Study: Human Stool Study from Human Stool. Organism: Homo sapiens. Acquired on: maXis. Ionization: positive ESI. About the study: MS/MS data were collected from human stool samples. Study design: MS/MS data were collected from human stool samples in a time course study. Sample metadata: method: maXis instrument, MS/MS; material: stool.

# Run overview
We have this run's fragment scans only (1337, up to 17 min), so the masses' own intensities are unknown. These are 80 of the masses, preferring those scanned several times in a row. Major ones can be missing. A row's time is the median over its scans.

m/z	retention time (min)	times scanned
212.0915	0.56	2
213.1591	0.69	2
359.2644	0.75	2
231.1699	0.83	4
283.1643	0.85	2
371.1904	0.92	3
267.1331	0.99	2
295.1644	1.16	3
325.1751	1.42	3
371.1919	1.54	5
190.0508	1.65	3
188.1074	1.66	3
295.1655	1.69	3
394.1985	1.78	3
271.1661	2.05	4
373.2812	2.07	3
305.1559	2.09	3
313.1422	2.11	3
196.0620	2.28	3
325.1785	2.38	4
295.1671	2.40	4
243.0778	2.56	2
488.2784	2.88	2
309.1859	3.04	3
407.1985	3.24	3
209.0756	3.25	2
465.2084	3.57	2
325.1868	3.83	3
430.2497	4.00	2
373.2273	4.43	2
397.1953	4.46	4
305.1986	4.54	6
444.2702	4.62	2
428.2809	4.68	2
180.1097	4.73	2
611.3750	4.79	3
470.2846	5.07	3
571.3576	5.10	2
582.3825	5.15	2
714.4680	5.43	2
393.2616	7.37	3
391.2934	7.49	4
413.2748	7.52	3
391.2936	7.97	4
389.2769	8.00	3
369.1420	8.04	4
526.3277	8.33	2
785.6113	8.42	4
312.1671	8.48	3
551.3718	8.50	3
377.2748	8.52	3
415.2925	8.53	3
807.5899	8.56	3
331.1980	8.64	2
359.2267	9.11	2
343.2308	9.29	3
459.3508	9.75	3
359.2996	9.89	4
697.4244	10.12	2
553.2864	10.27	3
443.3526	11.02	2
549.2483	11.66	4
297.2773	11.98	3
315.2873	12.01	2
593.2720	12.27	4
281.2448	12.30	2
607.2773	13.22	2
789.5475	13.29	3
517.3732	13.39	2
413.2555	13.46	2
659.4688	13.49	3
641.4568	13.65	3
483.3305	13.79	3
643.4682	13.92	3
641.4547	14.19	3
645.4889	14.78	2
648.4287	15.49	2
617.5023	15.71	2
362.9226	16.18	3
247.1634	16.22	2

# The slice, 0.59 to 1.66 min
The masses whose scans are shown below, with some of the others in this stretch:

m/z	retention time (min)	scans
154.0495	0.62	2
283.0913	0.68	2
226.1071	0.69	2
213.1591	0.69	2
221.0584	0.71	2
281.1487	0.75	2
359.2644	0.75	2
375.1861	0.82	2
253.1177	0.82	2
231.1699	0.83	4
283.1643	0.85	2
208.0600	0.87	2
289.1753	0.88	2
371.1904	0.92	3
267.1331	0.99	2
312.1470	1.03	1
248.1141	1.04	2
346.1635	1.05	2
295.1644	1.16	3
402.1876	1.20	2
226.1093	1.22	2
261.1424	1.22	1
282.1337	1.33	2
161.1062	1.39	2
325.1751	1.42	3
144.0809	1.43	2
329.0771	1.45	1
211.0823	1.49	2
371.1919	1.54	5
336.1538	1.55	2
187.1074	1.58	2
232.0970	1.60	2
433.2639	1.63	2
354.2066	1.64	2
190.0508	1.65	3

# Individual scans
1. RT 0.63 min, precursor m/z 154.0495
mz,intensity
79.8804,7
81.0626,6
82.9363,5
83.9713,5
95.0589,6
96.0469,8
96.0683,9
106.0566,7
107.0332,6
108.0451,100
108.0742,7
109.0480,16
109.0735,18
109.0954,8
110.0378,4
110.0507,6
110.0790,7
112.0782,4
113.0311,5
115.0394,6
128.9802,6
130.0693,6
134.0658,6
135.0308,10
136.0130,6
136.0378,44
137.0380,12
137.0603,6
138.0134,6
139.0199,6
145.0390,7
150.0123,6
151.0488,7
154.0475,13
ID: Likely formula C7H7NO3 ([M+H]+, ion C7H8NO3+). Confidence 0.91.
Annotated peaks:
  108.0451 C6H6NO+ (loss of CH2O2)
  115.0394 C5H7O3+ (loss of C2HN)
  136.0378 C7H6NO2+ (loss of H2O)

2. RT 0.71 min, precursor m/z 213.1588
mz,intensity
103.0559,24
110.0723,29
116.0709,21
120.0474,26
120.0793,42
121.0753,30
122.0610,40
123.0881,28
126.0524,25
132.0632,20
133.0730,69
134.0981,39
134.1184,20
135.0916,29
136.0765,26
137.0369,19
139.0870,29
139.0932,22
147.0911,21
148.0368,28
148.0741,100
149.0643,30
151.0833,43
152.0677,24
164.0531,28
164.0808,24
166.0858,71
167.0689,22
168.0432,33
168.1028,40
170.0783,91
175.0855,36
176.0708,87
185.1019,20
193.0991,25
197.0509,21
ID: Precursor loses C2H7N to 168.1028. Fragments with one fitting formula: 134.1184 C6H16NO2+, 116.0709 C5H10NO2+.

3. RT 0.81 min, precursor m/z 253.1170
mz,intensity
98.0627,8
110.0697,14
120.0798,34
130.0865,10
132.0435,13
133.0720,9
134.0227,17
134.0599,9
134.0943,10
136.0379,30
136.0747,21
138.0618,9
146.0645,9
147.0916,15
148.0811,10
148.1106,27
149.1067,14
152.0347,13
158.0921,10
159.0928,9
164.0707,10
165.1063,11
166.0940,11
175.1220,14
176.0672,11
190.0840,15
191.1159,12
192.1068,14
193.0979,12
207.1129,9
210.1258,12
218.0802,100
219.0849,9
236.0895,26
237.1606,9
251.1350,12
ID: Tentative composition C12H17N2O4+. Confidence 0.80.
Annotated peaks:
  120.0798 C8H10N+
  130.0865 C6H12NO2+
  132.0435 C8H6NO+
  134.0227 C7H4NO2+
  134.0599 C8H8NO+
  136.0379 C7H6NO2+
  136.0747 C8H10NO+
  147.0916 C9H11N2+
  148.1106 C10H14N+
  149.1067 C9H13N2+
  152.0347 C7H6NO3+
  159.0928 C10H11N2+ (loss of C2H6O4)
  164.0707 C9H10NO2+ (loss of C3H7NO2)
  175.1220 C11H15N2+ (loss of CH2O4)
  193.0979 C10H13N2O2+ (loss of C2H4O2)
  207.1129 C11H15N2O2+ (loss of CH2O2)
  218.0802 C12H12NO3+ (loss of H2O + NH3)
  236.0895 C12H14NO4+ (loss of NH3)

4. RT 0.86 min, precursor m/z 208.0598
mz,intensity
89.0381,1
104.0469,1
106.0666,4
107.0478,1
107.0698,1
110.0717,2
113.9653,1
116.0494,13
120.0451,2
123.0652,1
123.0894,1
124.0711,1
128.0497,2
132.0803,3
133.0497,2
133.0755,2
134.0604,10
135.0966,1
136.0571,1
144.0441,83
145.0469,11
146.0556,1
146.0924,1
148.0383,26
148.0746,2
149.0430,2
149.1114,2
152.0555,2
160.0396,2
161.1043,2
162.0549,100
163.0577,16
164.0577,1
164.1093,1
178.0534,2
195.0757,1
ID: Likely formula C10H9NO4 ([M+H]+, ion C10H10NO4+). Confidence 0.97. Likely class: Indoles and derivatives.
Annotated peaks:
  116.0494 C8H6N+ (loss of C2H4O4)
  134.0604 C8H8NO+ (loss of C2H2O3)
  144.0441 C9H6NO+ (loss of CH2O2 + H2O)
  148.0383 C8H6NO2+ (loss of C2H4O2)
  162.0549 C9H8NO2+ (loss of CH2O2)
Chance of each structure for C10H9NO4 [M+H]+:
  2-(7-hydroxy-2-oxo-1,3-dihydroindol-3-yl)acetic acid, O=C(O)CC1C(=O)Nc2c(O)cccc21: 0.14
  2-(6-hydroxy-2-oxo-1,3-dihydroindol-3-yl)acetic acid, O=C(O)CC1C(=O)Nc2cc(O)ccc21: 0.05
  2-(5-hydroxy-2-oxo-1,3-dihydroindol-3-yl)acetic acid, O=C(O)CC1C(=O)Nc2ccc(O)cc21 (in silico): 0.03
  other: 0.78

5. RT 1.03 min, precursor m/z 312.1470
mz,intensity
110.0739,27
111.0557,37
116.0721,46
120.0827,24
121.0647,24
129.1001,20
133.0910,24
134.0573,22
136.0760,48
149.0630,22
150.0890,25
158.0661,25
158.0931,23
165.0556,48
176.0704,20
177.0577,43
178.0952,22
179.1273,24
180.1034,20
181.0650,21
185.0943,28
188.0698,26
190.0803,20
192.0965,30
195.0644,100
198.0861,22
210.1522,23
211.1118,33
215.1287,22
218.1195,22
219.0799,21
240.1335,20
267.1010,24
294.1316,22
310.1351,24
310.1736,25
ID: Precursor loses C5H8O4 to 180.1034. Fragments with one fitting formula: 116.0721 C5H10NO2+.

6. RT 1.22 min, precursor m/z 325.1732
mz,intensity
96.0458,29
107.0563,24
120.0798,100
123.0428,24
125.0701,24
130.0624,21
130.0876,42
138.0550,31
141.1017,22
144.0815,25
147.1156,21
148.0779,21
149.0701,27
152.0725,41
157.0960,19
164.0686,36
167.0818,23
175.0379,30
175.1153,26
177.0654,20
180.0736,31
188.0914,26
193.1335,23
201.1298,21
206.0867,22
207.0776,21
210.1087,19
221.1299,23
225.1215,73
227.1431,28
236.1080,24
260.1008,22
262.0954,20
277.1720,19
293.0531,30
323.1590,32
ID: Precursor loses CH4S to 277.1720, C5H8O4 to 193.1335.

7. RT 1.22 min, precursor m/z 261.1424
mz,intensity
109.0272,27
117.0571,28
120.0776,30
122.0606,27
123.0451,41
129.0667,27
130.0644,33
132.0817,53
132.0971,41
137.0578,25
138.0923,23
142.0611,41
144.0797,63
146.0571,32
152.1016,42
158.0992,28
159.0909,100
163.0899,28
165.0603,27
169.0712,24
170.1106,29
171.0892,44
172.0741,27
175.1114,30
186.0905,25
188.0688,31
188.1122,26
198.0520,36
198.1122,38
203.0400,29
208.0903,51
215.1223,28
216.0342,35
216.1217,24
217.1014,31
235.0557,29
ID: Precursor loses CH3NO to 216.1217.

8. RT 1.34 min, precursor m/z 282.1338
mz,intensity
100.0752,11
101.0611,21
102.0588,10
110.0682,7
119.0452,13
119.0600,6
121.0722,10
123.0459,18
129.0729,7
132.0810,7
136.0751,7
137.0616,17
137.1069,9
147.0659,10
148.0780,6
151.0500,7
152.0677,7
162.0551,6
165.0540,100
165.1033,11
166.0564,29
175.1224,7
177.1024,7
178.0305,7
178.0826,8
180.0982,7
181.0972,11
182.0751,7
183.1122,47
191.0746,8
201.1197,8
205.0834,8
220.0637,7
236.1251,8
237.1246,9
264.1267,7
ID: Likely formula C14H19NO5 ([M+H]+, ion C14H20NO5+). Confidence 0.80.
Annotated peaks:
  100.0752 C5H10NO+
  101.0611 C5H9O2+
  123.0459 C7H7O2+
  132.0810 C9H10N+
  136.0751 C8H10NO+
  137.0616 C8H9O2+
  147.0659 C6H11O4+
  162.0551 C9H8NO2+
  165.0540 C9H9O3+

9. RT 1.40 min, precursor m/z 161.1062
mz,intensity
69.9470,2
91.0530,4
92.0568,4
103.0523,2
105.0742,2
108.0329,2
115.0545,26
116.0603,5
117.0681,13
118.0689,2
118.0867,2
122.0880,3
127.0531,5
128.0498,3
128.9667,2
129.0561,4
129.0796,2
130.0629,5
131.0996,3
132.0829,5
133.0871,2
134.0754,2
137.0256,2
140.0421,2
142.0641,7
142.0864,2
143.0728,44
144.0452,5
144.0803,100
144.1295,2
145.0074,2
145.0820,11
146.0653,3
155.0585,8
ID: Likely Tryptamine, NCCc1c[nH]c2ccccc12 (C10H12N2, [M+H]+). A better scan would help confirm this. Confidence 0.77.
Annotated peaks:
  91.0530 C7H7+ (loss of C3H6N2)
  115.0545 C9H7+ (loss of CH6N2)
  117.0681 C9H9+ (loss of CH4N2)
  144.0803 C10H10N+ (loss of NH3)
Chance of each structure for C10H12N2 [M+H]+:
  Tryptamine, NCCc1c[nH]c2ccccc12: 0.77
  other: 0.23

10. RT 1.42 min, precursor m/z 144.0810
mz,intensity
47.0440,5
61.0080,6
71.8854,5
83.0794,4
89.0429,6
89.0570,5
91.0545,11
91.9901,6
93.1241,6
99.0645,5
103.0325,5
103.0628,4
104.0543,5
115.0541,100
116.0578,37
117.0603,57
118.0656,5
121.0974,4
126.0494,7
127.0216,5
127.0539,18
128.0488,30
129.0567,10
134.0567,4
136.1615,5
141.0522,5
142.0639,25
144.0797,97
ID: Elutes with scan 9, and the two masses fit one molecule, C10H12N2, as [M+H]+ there and [M+H-NH3]+ here. The ion is then C10H10N+.
Annotated peaks:
  91.0545 C7H7+ (loss of C3H3N)
  115.0541 C9H7+ (loss of CH3N)
  127.0539 C10H7+ (loss of NH3)
  128.0488 C9H6N+ (loss of CH4)
  144.0797 precursor

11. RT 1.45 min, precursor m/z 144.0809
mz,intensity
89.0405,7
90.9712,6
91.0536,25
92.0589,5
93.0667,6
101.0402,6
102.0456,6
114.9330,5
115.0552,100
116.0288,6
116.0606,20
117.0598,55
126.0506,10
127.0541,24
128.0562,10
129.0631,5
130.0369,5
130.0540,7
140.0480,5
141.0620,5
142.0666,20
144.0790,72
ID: Appears at about the same time as scan 9, and the two masses fit one molecule, C10H12N2, as [M+H]+ there and [M+H-NH3]+ here. That would make the ion C10H10N+.
Annotated peaks:
  89.0405 C7H5+ (loss of C3H5N)
  91.0536 C7H7+ (loss of C3H3N)
  101.0402 C8H5+ (loss of C2H5N)
  115.0552 C9H7+ (loss of CH3N)
  127.0541 C10H7+ (loss of NH3)
  144.0790 precursor

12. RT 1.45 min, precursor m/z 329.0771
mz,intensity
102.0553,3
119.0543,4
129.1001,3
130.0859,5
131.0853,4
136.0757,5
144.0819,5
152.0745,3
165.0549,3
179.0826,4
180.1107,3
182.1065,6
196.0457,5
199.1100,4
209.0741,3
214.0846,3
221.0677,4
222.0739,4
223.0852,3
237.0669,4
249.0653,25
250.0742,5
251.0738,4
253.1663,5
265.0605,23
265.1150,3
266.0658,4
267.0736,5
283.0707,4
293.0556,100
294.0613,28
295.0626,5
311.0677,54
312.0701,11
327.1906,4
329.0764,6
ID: Likely formula C16H12N2O6 ([M+H]+, ion C16H13N2O6+). Confidence 0.95.
Annotated peaks:
  144.0819 C10H10N+
  237.0669 C14H9N2O2+ (loss of C2H4O4)
  249.0653 C15H9N2O2+ (loss of CH4O4)
  265.0605 C15H9N2O3+ (loss of CH2O2 + H2O)
  283.0707 C15H11N2O4+ (loss of CH2O2)
  293.0556 C16H9N2O4+ (loss of 2 H2O)
  311.0677 C16H11N2O5+ (loss of H2O)
  329.0764 precursor
Chance of each structure for C16H12N2O6 [M+H]+:
  Actinocin, Cc1c2oc3c(C)ccc(C(=O)O)c3nc-2c(C(=O)O)c(N)c1=O: 0.11
  other: 0.89

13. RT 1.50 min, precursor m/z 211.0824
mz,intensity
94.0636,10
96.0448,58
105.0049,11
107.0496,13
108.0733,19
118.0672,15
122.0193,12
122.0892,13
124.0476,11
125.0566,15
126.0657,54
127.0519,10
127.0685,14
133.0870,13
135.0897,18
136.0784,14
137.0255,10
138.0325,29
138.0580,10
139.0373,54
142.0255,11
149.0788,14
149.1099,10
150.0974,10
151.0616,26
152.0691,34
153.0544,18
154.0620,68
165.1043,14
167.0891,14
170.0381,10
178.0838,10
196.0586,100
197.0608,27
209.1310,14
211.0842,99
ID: [M+H]+ of C8H10N4O3; best candidate, uncertain: 1,3,7-trimethyluric acid, Cn1c(=O)c2c(nc(O)n2C)n(C)c1=O. Confidence 0.56.
Annotated peaks:
  94.0636 C6H8N+
  96.0448 C5H6NO+
  126.0657 C5H8N3O+ (loss of C3H3NO2)
  127.0519 C5H7N2O2+ (loss of C3H4N2O)
  142.0255 C4H4N3O3+ (loss of C4H7N)
  151.0616 C6H7N4O+ (loss of C2H4O2)
  154.0620 C6H8N3O2+ (loss of C2H3NO)
  211.0842 precursor
Chance of each structure for C8H10N4O3 [M+H]+:
  1,3,7-trimethyluric acid, Cn1c(=O)c2c(nc(O)n2C)n(C)c1=O: 0.56
  1,7,9-trimethyl-3H-purine-2,6,8-trione, Cn1c(=O)[nH]c2c(c1=O)n(C)c(=O)n2C: 0.13
  1,3,9-trimethyluric acid, Cn1c(=O)c2[nH]c(=O)n(C)c2n(C)c1=O: 0.12
  other: 0.19

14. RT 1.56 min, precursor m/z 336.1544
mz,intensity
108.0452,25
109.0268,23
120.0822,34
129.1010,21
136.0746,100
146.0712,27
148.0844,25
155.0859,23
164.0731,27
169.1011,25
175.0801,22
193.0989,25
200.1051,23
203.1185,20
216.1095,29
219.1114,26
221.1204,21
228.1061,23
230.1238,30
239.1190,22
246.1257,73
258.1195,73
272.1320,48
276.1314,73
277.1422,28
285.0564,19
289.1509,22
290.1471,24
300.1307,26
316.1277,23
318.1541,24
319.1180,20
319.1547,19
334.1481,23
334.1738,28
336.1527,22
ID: Precursor loses CH2O2 to 290.1471, C2H4O2 to 276.1314.

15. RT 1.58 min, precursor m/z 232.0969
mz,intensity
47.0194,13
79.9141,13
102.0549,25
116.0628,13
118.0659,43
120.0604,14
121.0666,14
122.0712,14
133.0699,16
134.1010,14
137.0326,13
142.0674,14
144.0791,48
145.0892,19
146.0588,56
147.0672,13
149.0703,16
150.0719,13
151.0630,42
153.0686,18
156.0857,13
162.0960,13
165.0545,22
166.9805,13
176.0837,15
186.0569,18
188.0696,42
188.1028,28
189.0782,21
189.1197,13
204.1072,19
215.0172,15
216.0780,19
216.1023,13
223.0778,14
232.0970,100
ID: Tentative composition C13H14NO3+. Confidence 0.55.
Annotated peaks:
  102.0549 C4H8NO2+
  118.0659 C8H8N+
  121.0666 C8H9O+
  144.0791 C10H10N+ (loss of C3H4O3)
  146.0588 C9H8NO+ (loss of C4H6O2)
  153.0686 C12H9+ (loss of CH5NO3)
  165.0545 C9H9O3+ (loss of C4H5N)
  186.0569 C11H8NO2+ (loss of C2H6O)
  188.0696 C11H10NO2+ (loss of C2H4O)
  232.0970 precursor

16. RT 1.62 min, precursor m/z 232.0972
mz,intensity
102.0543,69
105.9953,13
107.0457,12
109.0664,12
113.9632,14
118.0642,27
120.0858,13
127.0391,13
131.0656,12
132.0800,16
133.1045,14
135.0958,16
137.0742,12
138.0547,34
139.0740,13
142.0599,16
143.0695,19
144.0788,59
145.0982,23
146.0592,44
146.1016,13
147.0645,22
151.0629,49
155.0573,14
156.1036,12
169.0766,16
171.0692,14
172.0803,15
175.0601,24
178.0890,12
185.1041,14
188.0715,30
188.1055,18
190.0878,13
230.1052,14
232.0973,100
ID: Tentative composition C13H14NO3+. Confidence 0.57.
Annotated peaks:
  102.0543 C4H8NO2+
  109.0664 C7H9O+
  118.0642 C8H8N+
  127.0391 C6H7O3+
  132.0800 C9H10N+
  138.0547 C7H8NO2+ (loss of C6H6O)
  139.0740 C8H11O2+ (loss of C5H3NO)
  143.0695 C7H11O3+ (loss of C6H3N)
  146.0592 C9H8NO+ (loss of C4H6O2)
  188.0715 C11H10NO2+ (loss of C2H4O)
  188.1055 C12H14NO+ (loss of CO2)
  190.0878 C11H12NO2+ (loss of C2H2O)
  232.0973 precursor

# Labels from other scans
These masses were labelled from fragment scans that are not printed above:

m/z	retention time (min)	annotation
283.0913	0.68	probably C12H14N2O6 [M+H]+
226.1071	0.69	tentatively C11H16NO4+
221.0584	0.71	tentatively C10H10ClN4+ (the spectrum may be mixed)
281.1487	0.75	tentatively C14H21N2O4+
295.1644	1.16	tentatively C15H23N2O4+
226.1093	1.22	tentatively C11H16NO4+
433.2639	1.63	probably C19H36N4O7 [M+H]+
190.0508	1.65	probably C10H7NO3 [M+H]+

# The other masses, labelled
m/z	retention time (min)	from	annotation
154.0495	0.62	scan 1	probably C7H7NO3 [M+H]+
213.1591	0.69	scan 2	unknown
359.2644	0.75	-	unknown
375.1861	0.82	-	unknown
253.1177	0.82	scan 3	tentatively C12H17N2O4+
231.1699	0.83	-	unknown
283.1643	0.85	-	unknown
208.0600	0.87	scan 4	probably C10H9NO4 [M+H]+
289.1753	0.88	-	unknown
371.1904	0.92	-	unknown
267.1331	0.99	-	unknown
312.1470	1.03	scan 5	unknown
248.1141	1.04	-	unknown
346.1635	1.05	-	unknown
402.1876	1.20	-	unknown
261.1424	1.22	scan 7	unknown
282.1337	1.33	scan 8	probably C14H19NO5 [M+H]+
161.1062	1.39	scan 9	likely Tryptamine, C10H12N2 [M+H]+
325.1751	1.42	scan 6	unknown
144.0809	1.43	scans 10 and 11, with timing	probably [M+H-NH3]+ of the molecule that gives 161.1062 (likely Tryptamine)
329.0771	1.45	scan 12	probably C16H12N2O6 [M+H]+
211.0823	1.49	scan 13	tentatively 1,3,7-trimethyluric acid, C8H10N4O3 [M+H]+
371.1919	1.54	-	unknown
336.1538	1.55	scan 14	unknown
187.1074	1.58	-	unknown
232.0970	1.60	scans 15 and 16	tentatively C13H14NO3+
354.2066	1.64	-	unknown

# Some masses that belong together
- At 1.39 min, 2 masses probably come from one molecule, likely Tryptamine (C10H12N2): 161.1062 [M+H]+ and 144.0809 [M+H-NH3]+.